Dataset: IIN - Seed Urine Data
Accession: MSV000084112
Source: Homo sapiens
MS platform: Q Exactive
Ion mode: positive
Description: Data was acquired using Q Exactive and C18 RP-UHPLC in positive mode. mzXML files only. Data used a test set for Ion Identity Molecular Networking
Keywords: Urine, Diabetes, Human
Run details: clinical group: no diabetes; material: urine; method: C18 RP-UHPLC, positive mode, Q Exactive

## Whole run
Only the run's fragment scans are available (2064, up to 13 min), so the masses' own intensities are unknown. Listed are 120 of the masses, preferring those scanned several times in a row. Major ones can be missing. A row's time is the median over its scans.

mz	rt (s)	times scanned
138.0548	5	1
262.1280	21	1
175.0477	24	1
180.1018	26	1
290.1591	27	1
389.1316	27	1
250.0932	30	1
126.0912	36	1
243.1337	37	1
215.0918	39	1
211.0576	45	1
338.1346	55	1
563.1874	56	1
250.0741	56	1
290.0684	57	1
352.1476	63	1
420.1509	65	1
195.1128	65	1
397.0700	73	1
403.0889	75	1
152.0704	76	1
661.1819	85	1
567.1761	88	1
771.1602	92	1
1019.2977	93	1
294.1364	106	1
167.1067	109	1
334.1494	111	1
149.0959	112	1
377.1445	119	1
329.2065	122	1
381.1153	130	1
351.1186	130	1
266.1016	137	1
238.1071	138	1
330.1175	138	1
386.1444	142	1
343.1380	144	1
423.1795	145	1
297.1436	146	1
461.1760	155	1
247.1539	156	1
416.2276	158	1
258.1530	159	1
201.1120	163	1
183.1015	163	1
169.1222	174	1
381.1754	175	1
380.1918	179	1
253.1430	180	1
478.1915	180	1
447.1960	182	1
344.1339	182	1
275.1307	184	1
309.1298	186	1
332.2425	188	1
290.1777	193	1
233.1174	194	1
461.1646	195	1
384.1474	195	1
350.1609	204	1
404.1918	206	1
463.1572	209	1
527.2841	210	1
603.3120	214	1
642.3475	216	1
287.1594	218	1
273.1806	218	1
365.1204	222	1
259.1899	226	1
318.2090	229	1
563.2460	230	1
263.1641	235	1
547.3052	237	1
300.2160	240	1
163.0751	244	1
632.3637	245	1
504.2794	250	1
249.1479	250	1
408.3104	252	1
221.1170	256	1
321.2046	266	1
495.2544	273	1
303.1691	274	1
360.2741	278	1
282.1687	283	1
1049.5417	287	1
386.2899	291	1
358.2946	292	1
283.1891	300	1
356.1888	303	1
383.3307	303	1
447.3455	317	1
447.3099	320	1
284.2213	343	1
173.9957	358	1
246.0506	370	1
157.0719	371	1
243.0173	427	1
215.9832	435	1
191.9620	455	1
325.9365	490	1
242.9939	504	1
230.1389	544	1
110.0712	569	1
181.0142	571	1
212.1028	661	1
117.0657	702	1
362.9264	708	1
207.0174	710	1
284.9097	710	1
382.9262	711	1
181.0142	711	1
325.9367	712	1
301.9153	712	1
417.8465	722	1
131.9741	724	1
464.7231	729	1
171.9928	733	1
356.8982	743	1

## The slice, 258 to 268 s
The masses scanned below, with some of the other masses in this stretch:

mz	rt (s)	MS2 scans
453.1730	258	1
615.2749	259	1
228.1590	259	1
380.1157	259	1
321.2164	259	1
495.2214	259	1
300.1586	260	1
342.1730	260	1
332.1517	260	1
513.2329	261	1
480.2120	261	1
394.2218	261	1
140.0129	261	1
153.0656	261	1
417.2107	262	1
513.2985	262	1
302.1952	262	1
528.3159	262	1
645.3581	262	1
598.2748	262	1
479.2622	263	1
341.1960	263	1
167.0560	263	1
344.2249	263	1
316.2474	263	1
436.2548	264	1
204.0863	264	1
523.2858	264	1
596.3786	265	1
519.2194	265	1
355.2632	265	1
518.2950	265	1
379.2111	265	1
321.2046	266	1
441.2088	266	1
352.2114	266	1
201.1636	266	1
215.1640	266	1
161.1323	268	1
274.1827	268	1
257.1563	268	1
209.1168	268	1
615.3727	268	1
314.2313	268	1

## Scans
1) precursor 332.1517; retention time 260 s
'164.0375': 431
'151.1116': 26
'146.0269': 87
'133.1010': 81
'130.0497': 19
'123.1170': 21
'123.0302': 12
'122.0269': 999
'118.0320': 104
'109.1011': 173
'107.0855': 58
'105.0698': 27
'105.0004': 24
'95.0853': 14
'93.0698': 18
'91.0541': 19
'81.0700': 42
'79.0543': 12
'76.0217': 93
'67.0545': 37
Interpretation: Ion C15H26NO5S+, likely [M+H]+ of C15H25NO5S; structure open. Class: Carboxylic acids and derivatives.
Peak formulas, by exact mass:
164.0375: C5H10NO3S+ loss of C10H16O2
146.0269: C5H8NO2S+ loss of C10H18O3
133.1010: C10H13+ loss of C5H13NO5S
122.0269: C3H8NO2S+
118.0320: C4H8NOS+
109.1011: C8H13+
107.0855: C8H11+
81.0700: C6H9+
76.0217: C2H6NS+

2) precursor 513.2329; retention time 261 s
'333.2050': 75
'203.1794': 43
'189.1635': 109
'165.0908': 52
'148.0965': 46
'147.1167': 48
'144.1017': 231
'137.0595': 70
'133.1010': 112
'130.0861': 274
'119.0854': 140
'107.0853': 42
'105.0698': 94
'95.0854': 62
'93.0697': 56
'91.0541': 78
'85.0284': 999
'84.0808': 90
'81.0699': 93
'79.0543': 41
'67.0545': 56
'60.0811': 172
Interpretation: Composition C25H37O11+; not identified further. Another ion of the same compound would help confirm this.
Peak formulas, by exact mass:
333.2050: C20H29O4+ loss of C5H8O7
203.1794: C15H23+
189.1635: C14H21+
165.0908: C10H13O2+
147.1167: C11H15+
137.0595: C8H9O2+
133.1010: C10H13+
119.0854: C9H11+
107.0853: C8H11+
105.0698: C8H9+
95.0854: C7H11+
93.0697: C7H9+
91.0541: C7H7+
85.0284: C4H5O2+
81.0699: C6H9+
79.0543: C6H7+
67.0545: C5H7+

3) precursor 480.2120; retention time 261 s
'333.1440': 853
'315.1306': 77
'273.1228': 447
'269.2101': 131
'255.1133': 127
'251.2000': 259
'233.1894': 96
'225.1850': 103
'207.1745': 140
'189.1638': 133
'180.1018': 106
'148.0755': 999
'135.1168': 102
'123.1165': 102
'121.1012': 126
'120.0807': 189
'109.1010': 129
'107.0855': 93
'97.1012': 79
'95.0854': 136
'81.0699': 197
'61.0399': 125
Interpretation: Ion formula probably C26H30N3O6+.
Peak formulas, by exact mass:
333.1440: C17H21N2O5+ loss of C9H9NO
273.1228: C15H17N2O3+
255.1133: C15H15N2O2+
233.1894: C16H25O+
207.1745: C14H23O+
189.1638: C14H21+
180.1018: C10H14NO2+
148.0755: C9H10NO+
135.1168: C10H15+
123.1165: C9H15+
121.1012: C9H13+
120.0807: C8H10N+
109.1010: C8H13+
107.0855: C8H11+
97.1012: C7H13+
95.0854: C7H11+
81.0699: C6H9+

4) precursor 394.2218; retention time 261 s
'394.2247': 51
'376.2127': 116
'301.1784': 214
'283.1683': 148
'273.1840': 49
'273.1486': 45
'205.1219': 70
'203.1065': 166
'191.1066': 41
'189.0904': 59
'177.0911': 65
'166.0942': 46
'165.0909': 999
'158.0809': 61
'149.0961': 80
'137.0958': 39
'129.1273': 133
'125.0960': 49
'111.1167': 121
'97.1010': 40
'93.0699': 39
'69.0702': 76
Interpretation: Ion C21H32NO6+, likely [M+H]+ of C21H31NO6; structure open.
Peak formulas, by exact mass:
394.2247: precursor
376.2127: C21H30NO5+ loss of H2O
301.1784: C19H25O3+ loss of C2H7NO3
283.1683: C19H23O2+
273.1840: C18H25O2+ loss of C3H7NO4
273.1486: C17H21O3+ loss of C4H11NO3
205.1219: C13H17O2+ loss of C8H15NO4
203.1065: C13H15O2+ loss of C8H17NO4
191.1066: C12H15O2+
189.0904: C12H13O2+
177.0911: C11H13O2+
165.0909: C10H13O2+
158.0809: C7H12NO3+
149.0961: C10H13O+
129.1273: C8H17O+
125.0960: C8H13O+
111.1167: C8H15+
97.1010: C7H13+
69.0702: C5H9+

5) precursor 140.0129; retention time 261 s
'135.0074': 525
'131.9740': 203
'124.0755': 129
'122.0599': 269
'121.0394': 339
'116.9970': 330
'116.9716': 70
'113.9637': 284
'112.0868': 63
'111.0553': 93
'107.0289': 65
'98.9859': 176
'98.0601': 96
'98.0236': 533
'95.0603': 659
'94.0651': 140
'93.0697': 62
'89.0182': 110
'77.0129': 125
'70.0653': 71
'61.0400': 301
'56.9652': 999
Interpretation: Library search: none. Formula: undetermined.

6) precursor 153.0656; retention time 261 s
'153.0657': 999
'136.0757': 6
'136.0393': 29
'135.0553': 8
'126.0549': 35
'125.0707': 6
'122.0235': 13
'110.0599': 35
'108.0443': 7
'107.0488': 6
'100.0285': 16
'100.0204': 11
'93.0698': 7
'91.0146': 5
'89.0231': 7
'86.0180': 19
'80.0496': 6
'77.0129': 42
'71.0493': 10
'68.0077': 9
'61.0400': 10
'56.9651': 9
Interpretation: [M+H]+ of C7H8N2O2, probably N1-Methyl-2-pyridone-5-carboxamide, Cn1cc(C(N)=O)ccc1=O.
Peak formulas, by exact mass:
153.0657: precursor
136.0393: C7H6NO2+ loss of NH3
135.0553: C7H7N2O+ loss of H2O
126.0549: C6H8NO2+ loss of HCN
125.0707: C6H9N2O+ loss of CO
122.0235: C6H4NO2+ loss of CH5N
110.0599: C6H8NO+ loss of HNCO
108.0443: C6H6NO+ loss of CH3NO
80.0496: C5H6N+ loss of C2H3NO2
77.0129: C4HN2+ loss of C3H8O2
71.0493: C4H7O+ loss of C3H2N2O
Possible structures for C7H8N2O2 [M+H]+ (probability):
N1-Methyl-2-pyridone-5-carboxamide, Cn1cc(C(N)=O)ccc1=O, p=0.86
none of these, p=0.14

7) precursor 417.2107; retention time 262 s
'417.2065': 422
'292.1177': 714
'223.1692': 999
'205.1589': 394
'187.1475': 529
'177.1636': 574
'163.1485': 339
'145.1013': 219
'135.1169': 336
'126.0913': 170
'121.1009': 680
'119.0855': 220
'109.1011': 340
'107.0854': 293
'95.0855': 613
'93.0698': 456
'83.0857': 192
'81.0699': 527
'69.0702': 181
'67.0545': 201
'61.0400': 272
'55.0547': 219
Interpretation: Ion formula probably C20H33O9+.
Peak formulas, by exact mass:
223.1692: C14H23O2+ loss of C6H10O7
205.1589: C14H21O+
187.1475: C14H19+
177.1636: C13H21+
163.1485: C12H19+
145.1013: C11H13+
135.1169: C10H15+
121.1009: C9H13+
119.0855: C9H11+
109.1011: C8H13+
107.0854: C8H11+
95.0855: C7H11+
93.0698: C7H9+
83.0857: C6H11+
81.0699: C6H9+
69.0702: C5H9+
67.0545: C5H7+
55.0547: C4H7+

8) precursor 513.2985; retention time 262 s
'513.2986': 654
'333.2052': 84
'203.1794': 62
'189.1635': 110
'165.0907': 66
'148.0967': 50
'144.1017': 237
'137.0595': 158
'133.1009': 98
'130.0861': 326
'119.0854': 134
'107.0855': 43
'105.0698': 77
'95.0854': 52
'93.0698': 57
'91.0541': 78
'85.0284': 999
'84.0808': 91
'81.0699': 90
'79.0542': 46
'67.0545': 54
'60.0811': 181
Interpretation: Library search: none. Ranked ion formulas (unconfirmed): C26H45N2O6S+ 0.47. Small ions: 148.0967 C6H14NO3+, 133.1009 C10H13+, 119.0854 C9H11+, 105.0698 C8H9+, 95.0854 C7H11+, 93.0698 C7H9+, 91.0541 C7H7+, 85.0284 C4H5O2+, 84.0808 C5H10N+, 81.0699 C6H9+, 67.0545 C5H7+, 60.0811 C3H10N+.

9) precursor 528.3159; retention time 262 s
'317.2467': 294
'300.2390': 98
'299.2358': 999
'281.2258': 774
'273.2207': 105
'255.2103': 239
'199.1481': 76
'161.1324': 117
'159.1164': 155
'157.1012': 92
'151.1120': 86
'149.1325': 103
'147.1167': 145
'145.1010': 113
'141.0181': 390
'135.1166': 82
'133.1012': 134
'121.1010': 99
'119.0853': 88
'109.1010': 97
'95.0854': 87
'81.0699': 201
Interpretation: Ion C27H46NO9+, likely [M+NH4]+ of C27H42O9; structure open.
Peak formulas, by exact mass:
317.2467: C21H33O2+
299.2358: C21H31O+
281.2258: C21H29+
273.2207: C19H29O+
255.2103: C19H27+
199.1481: C15H19+
161.1324: C12H17+
159.1164: C12H15+
157.1012: C12H13+
151.1120: C10H15O+
149.1325: C11H17+
147.1167: C11H15+
145.1010: C11H13+
141.0181: C6H5O4+
135.1166: C10H15+
133.1012: C10H13+
121.1010: C9H13+
119.0853: C9H11+
109.1010: C8H13+
95.0854: C7H11+
81.0699: C6H9+

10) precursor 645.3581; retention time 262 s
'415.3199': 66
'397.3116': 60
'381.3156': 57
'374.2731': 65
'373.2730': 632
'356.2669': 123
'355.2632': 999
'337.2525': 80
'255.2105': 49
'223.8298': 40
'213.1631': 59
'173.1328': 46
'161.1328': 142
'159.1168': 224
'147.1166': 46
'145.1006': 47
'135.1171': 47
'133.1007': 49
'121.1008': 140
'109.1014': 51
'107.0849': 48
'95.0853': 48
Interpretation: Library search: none. Ranked ion formulas (unconfirmed): C31H53N2O12+ 0.16. Small ions: 161.1328 C12H17+, 159.1168 C12H15+, 121.1008 C9H13+, 109.1014 C8H13+.

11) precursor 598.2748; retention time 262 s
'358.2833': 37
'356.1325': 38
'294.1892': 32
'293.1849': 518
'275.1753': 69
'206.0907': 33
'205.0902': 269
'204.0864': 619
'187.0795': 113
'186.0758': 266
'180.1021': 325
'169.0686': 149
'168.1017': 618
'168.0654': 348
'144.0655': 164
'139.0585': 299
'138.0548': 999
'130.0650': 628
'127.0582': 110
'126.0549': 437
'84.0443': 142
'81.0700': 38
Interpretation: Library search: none. Formula: undetermined. Small ions: 144.0655 C6H10NO3+, 130.0650 C9H8N+, 126.0549 C6H8NO2+, 84.0443 C4H6NO+.

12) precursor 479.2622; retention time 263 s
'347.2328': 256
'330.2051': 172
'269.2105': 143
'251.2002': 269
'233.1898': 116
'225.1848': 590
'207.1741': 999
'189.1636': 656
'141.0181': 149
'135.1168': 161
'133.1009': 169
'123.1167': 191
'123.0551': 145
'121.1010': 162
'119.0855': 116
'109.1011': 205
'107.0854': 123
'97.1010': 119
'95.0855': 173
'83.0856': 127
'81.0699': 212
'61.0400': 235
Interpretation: Ion formula probably C26H39O8+. This scan alone may not settle the call.
Peak formulas, by exact mass:
269.2105: C16H29O3+
251.2002: C16H27O2+
233.1898: C16H25O+
225.1848: C14H25O2+
207.1741: C14H23O+
189.1636: C14H21+
141.0181: C6H5O4+
135.1168: C10H15+
133.1009: C10H13+
123.1167: C9H15+
121.1010: C9H13+
119.0855: C9H11+
109.1011: C8H13+
107.0854: C8H11+
97.1010: C7H13+
95.0855: C7H11+
83.0856: C6H11+
81.0699: C6H9+

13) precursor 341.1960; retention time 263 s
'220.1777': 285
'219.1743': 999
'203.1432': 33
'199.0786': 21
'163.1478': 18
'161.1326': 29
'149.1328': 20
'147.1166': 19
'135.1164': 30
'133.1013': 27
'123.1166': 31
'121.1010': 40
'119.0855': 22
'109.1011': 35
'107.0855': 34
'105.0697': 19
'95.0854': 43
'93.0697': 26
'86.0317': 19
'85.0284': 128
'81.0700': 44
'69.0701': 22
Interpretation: Composition C18H29O6+; not identified further. This scan alone may not settle the call.
Peak formulas, by exact mass:
219.1743: C15H23O+ loss of C3H6O5
95.0854: C7H11+
85.0284: C4H5O2+
81.0700: C6H9+

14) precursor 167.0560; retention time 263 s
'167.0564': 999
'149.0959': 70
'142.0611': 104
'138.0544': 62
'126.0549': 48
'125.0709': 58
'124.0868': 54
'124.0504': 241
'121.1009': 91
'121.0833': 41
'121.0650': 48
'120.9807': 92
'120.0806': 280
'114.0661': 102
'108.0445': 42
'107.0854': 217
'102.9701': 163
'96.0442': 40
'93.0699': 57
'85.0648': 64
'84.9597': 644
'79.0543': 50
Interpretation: Ion C6H7N4O2+, likely [M+H]+ of C6H6N4O2; structure open. Some main peaks are unassigned, so the spectrum may be mixed.

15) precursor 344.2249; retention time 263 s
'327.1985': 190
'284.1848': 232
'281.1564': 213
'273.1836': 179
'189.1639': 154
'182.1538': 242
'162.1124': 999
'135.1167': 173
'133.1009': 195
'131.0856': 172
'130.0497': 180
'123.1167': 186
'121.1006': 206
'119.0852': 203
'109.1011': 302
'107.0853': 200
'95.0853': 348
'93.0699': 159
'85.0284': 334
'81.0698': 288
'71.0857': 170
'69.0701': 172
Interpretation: Ion formula probably C18H34NO3S+.
Peak formulas, by exact mass:
327.1985: C18H31O3S+ loss of NH3
281.1564: C16H25O2S+
189.1639: C14H21+
182.1538: C11H20NO+ loss of C7H14O2S
162.1124: C7H16NO3+ loss of C11H18S
135.1167: C10H15+
133.1009: C10H13+
131.0856: C10H11+
130.0497: C5H8NO3+
123.1167: C9H15+
121.1006: C9H13+
119.0852: C9H11+
109.1011: C8H13+
107.0853: C8H11+
95.0853: C7H11+
93.0699: C7H9+
85.0284: C4H5O2+
81.0698: C6H9+
71.0857: C5H11+
69.0701: C5H9+
Possible structures for C18H30O3S [M+NH4]+ (probability):
Dodecylbenzenesulfonic acid, CCCCCCCCCCCCc1ccc(S(=O)(=O)O)cc1, p=0.07
2-dodecylbenzenesulfonic acid, CCCCCCCCCCCCc1ccccc1S(=O)(=O)O, p=0.04
none of these, p=0.89

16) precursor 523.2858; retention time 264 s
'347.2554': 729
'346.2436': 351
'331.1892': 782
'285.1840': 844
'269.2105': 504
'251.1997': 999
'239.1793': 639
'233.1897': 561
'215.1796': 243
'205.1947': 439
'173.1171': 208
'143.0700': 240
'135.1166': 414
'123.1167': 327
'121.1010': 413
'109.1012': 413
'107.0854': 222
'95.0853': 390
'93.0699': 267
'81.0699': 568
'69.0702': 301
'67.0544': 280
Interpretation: Ion C23H43N2O11+, likely [M+NH4]+ of C23H39NO11; structure open. This scan alone may not settle the call.
Peak formulas, by exact mass:
347.2554: C17H35N2O5+ loss of C6H8O6
331.1892: C20H27O4+
285.1840: C19H25O2+
269.2105: C16H29O3+
251.1997: C16H27O2+
239.1793: C18H23+
233.1897: C16H25O+
215.1796: C16H23+
205.1947: C15H25+
173.1171: C9H17O3+
143.0700: C7H11O3+
135.1166: C10H15+
123.1167: C9H15+
121.1010: C9H13+
109.1012: C8H13+
107.0854: C8H11+
95.0853: C7H11+
93.0699: C7H9+
81.0699: C6H9+
69.0702: C5H9+
67.0544: C5H7+

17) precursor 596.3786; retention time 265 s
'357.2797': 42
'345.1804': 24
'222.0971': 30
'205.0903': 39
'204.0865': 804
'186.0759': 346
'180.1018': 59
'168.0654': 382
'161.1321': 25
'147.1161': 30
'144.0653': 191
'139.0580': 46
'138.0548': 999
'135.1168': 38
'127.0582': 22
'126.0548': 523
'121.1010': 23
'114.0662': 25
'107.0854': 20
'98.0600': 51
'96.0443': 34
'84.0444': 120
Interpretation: [M+H]+ of C32H53NO9; a weak lead is CC(=O)NC1C(OC2CC3C4CCC(C(C)CCC(=O)O)C4(C)CCC3C3(C)CCC(O)CC23)OC(CO)C(O)C1O or something close to it.
Peak formulas, by exact mass:
357.2797: C24H37O2+
204.0865: C8H14NO5+
186.0759: C8H12NO4+
180.1018: C10H14NO2+
168.0654: C8H10NO3+
144.0653: C6H10NO3+
138.0548: C7H8NO2+
126.0548: C6H8NO2+
98.0600: C5H8NO+
84.0444: C4H6NO+
Possible structures for C32H53NO9 [M+H]+ (probability):
CC(=O)NC1C(OC2CC3C4CCC(C(C)CCC(=O)O)C4(C)CCC3C3(C)CCC(O)CC23)OC(CO)C(O)C1O, p=0.11
CC(=O)NC1C(OC2CCC3(C)C(C2)CC(O)C2C3CCC3(C)C(C(C)CCC(=O)O)CCC23)OC(CO)C(O)C1O, p=0.08
CC(=O)NC1C(OC2CC3CC(O)CCC3(C)C3CCC4(C)C(C(C)CCC(=O)O)CCC4C23)OC(CO)C(O)C1O, p=0.05
CC(=O)NC1C(OC2CCC3(C)C(CCC4C3CC(O)C3(C)C(C(C)CCC(=O)O)CCC43)C2)OC(CO)C(O)C1O, p=0.05
CC(=O)NC1C(OC2CCC3(C)C(C2)C(O)CC2C4CCC(C(C)CCC(=O)O)C4(C)CCC23)OC(CO)C(O)C1O, p=0.04
none of these, p=0.67

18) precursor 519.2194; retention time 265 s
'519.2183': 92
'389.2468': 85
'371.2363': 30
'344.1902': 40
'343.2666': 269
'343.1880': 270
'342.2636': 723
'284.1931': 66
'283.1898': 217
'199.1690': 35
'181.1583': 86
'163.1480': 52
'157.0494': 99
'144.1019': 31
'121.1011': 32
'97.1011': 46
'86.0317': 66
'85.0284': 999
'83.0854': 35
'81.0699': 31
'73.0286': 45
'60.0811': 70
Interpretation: Ion C25H36NaO10+, likely [M+Na]+ of C25H36O10; structure open. This scan alone may not settle the call.
Peak formulas, by exact mass:
519.2183: precursor
343.1880: C19H28NaO4+ loss of C6H8O6
283.1898: C16H27O4+
181.1583: C12H21O+
163.1480: C12H19+
157.0494: C7H9O4+
97.1011: C7H13+
85.0284: C4H5O2+
73.0286: C3H5O2+

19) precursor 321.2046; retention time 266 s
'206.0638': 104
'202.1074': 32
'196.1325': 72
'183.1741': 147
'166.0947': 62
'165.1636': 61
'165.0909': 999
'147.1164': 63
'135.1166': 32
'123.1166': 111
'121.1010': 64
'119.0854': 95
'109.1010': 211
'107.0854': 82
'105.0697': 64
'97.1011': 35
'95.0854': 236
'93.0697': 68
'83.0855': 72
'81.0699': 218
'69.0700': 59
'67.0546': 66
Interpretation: Ion C19H29O4+, likely [M+H]+ of C19H28O4; structure open.
Peak formulas, by exact mass:
183.1741: C12H23O+ loss of C7H6O3
165.1636: C12H21+ loss of C7H8O4
165.0909: C10H13O2+ loss of C9H16O2
147.1164: C11H15+ loss of C8H14O4
123.1166: C9H15+ loss of C10H14O4
121.1010: C9H13+
119.0854: C9H11+
109.1010: C8H13+
107.0854: C8H11+
105.0697: C8H9+
95.0854: C7H11+
93.0697: C7H9+
83.0855: C6H11+
81.0699: C6H9+
69.0700: C5H9+
67.0546: C5H7+

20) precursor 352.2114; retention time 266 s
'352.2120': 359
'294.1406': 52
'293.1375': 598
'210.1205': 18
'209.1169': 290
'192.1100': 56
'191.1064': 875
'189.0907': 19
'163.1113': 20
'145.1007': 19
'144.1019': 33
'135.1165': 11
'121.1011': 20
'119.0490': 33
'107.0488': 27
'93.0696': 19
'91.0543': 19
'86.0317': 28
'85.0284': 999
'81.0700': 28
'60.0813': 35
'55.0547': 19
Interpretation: Composition C19H30NO5+; not identified further.
Peak formulas, by exact mass:
352.2120: precursor
293.1375: C16H21O5+ loss of C3H9N
209.1169: C12H17O3+ loss of C7H13NO2
191.1064: C12H15O2+ loss of C7H15NO3
85.0284: C4H5O2+

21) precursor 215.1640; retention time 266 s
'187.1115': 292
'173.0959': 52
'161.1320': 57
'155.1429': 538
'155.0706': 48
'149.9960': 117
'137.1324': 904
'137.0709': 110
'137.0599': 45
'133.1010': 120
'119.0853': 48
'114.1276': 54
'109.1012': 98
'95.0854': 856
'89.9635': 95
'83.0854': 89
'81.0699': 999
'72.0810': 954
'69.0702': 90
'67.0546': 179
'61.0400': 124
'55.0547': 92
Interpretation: Ion C12H23O3+, likely [M+H]+ of C12H22O3; structure open.
Peak formulas, by exact mass:
161.1320: C12H17+ loss of 3 H2O
155.1429: C10H19O+ loss of C2H4O2
137.1324: C10H17+ loss of C2H6O3
133.1010: C10H13+
119.0853: C9H11+
109.1012: C8H13+ loss of C4H10O3
95.0854: C7H11+ loss of C5H12O3
83.0854: C6H11+ loss of C6H12O3
81.0699: C6H9+ loss of C6H14O3
69.0702: C5H9+ loss of C7H14O3
67.0546: C5H7+ loss of C7H16O3
55.0547: C4H7+ loss of C8H16O3
Possible structures for C12H22O3 [M+H]+ (probability):
CCCCCCC1CC(OC(C)=O)CO1, p=0.10
none of these, p=0.90

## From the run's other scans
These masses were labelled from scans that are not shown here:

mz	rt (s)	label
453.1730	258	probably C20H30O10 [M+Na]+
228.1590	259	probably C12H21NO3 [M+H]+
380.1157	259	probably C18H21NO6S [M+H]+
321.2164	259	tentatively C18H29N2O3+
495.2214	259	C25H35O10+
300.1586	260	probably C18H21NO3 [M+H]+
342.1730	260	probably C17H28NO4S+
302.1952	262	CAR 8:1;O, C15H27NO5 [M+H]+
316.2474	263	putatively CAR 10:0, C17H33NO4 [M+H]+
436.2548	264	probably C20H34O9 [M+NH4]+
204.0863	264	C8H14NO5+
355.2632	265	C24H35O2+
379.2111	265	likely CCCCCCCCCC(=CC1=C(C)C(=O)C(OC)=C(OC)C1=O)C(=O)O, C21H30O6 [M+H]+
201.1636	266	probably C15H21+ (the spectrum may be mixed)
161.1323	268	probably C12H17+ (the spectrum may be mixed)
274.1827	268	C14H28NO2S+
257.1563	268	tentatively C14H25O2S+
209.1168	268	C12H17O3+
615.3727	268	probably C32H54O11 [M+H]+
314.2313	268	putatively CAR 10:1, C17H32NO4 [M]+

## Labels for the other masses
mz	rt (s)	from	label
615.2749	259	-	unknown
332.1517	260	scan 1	probably C15H25NO5S [M+H]+
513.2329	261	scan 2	probably C25H37O11+
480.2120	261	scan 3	tentatively C26H30N3O6+
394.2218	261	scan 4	probably C21H31NO6 [M+H]+
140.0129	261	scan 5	unknown
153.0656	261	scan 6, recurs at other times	likely N1-Methyl-2-pyridone-5-carboxamide, C7H8N2O2 [M+H]+ (perhaps background, or a peak's tail)
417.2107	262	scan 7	tentatively C20H33O9+
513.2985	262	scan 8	unknown
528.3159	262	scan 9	probably C27H42O9 [M+NH4]+
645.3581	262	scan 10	unknown
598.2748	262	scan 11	unknown
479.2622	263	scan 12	tentatively C26H39O8+
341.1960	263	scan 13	probably C18H29O6+
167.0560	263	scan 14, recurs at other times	probably C6H6N4O2 [M+H]+ (the spectrum may be mixed) (perhaps background, or a peak's tail)
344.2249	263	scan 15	tentatively C18H34NO3S+
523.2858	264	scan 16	probably C23H39NO11 [M+NH4]+
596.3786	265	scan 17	tentatively CC(=O)NC1C(OC2CC3C4CCC(C(C)CCC(=O)O)C4(C)CCC3C3(C)CCC(O)CC23)OC(CO)C(O)C1O or an isomer, C32H53NO9 [M+H]+
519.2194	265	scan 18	probably C25H36O10 [M+Na]+
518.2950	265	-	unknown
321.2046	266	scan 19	probably C19H28O4 [M+H]+
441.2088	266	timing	probably [M+Na]+ of the molecule that gives 436.2548 (C20H34O9)
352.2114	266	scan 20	C19H30NO5+
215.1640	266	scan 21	probably C12H22O3 [M+H]+

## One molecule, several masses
- At 264 s, 2 masses probably come from one molecule, C20H34O9: 436.2548 [M+NH4]+ and 441.2088 [M+Na]+.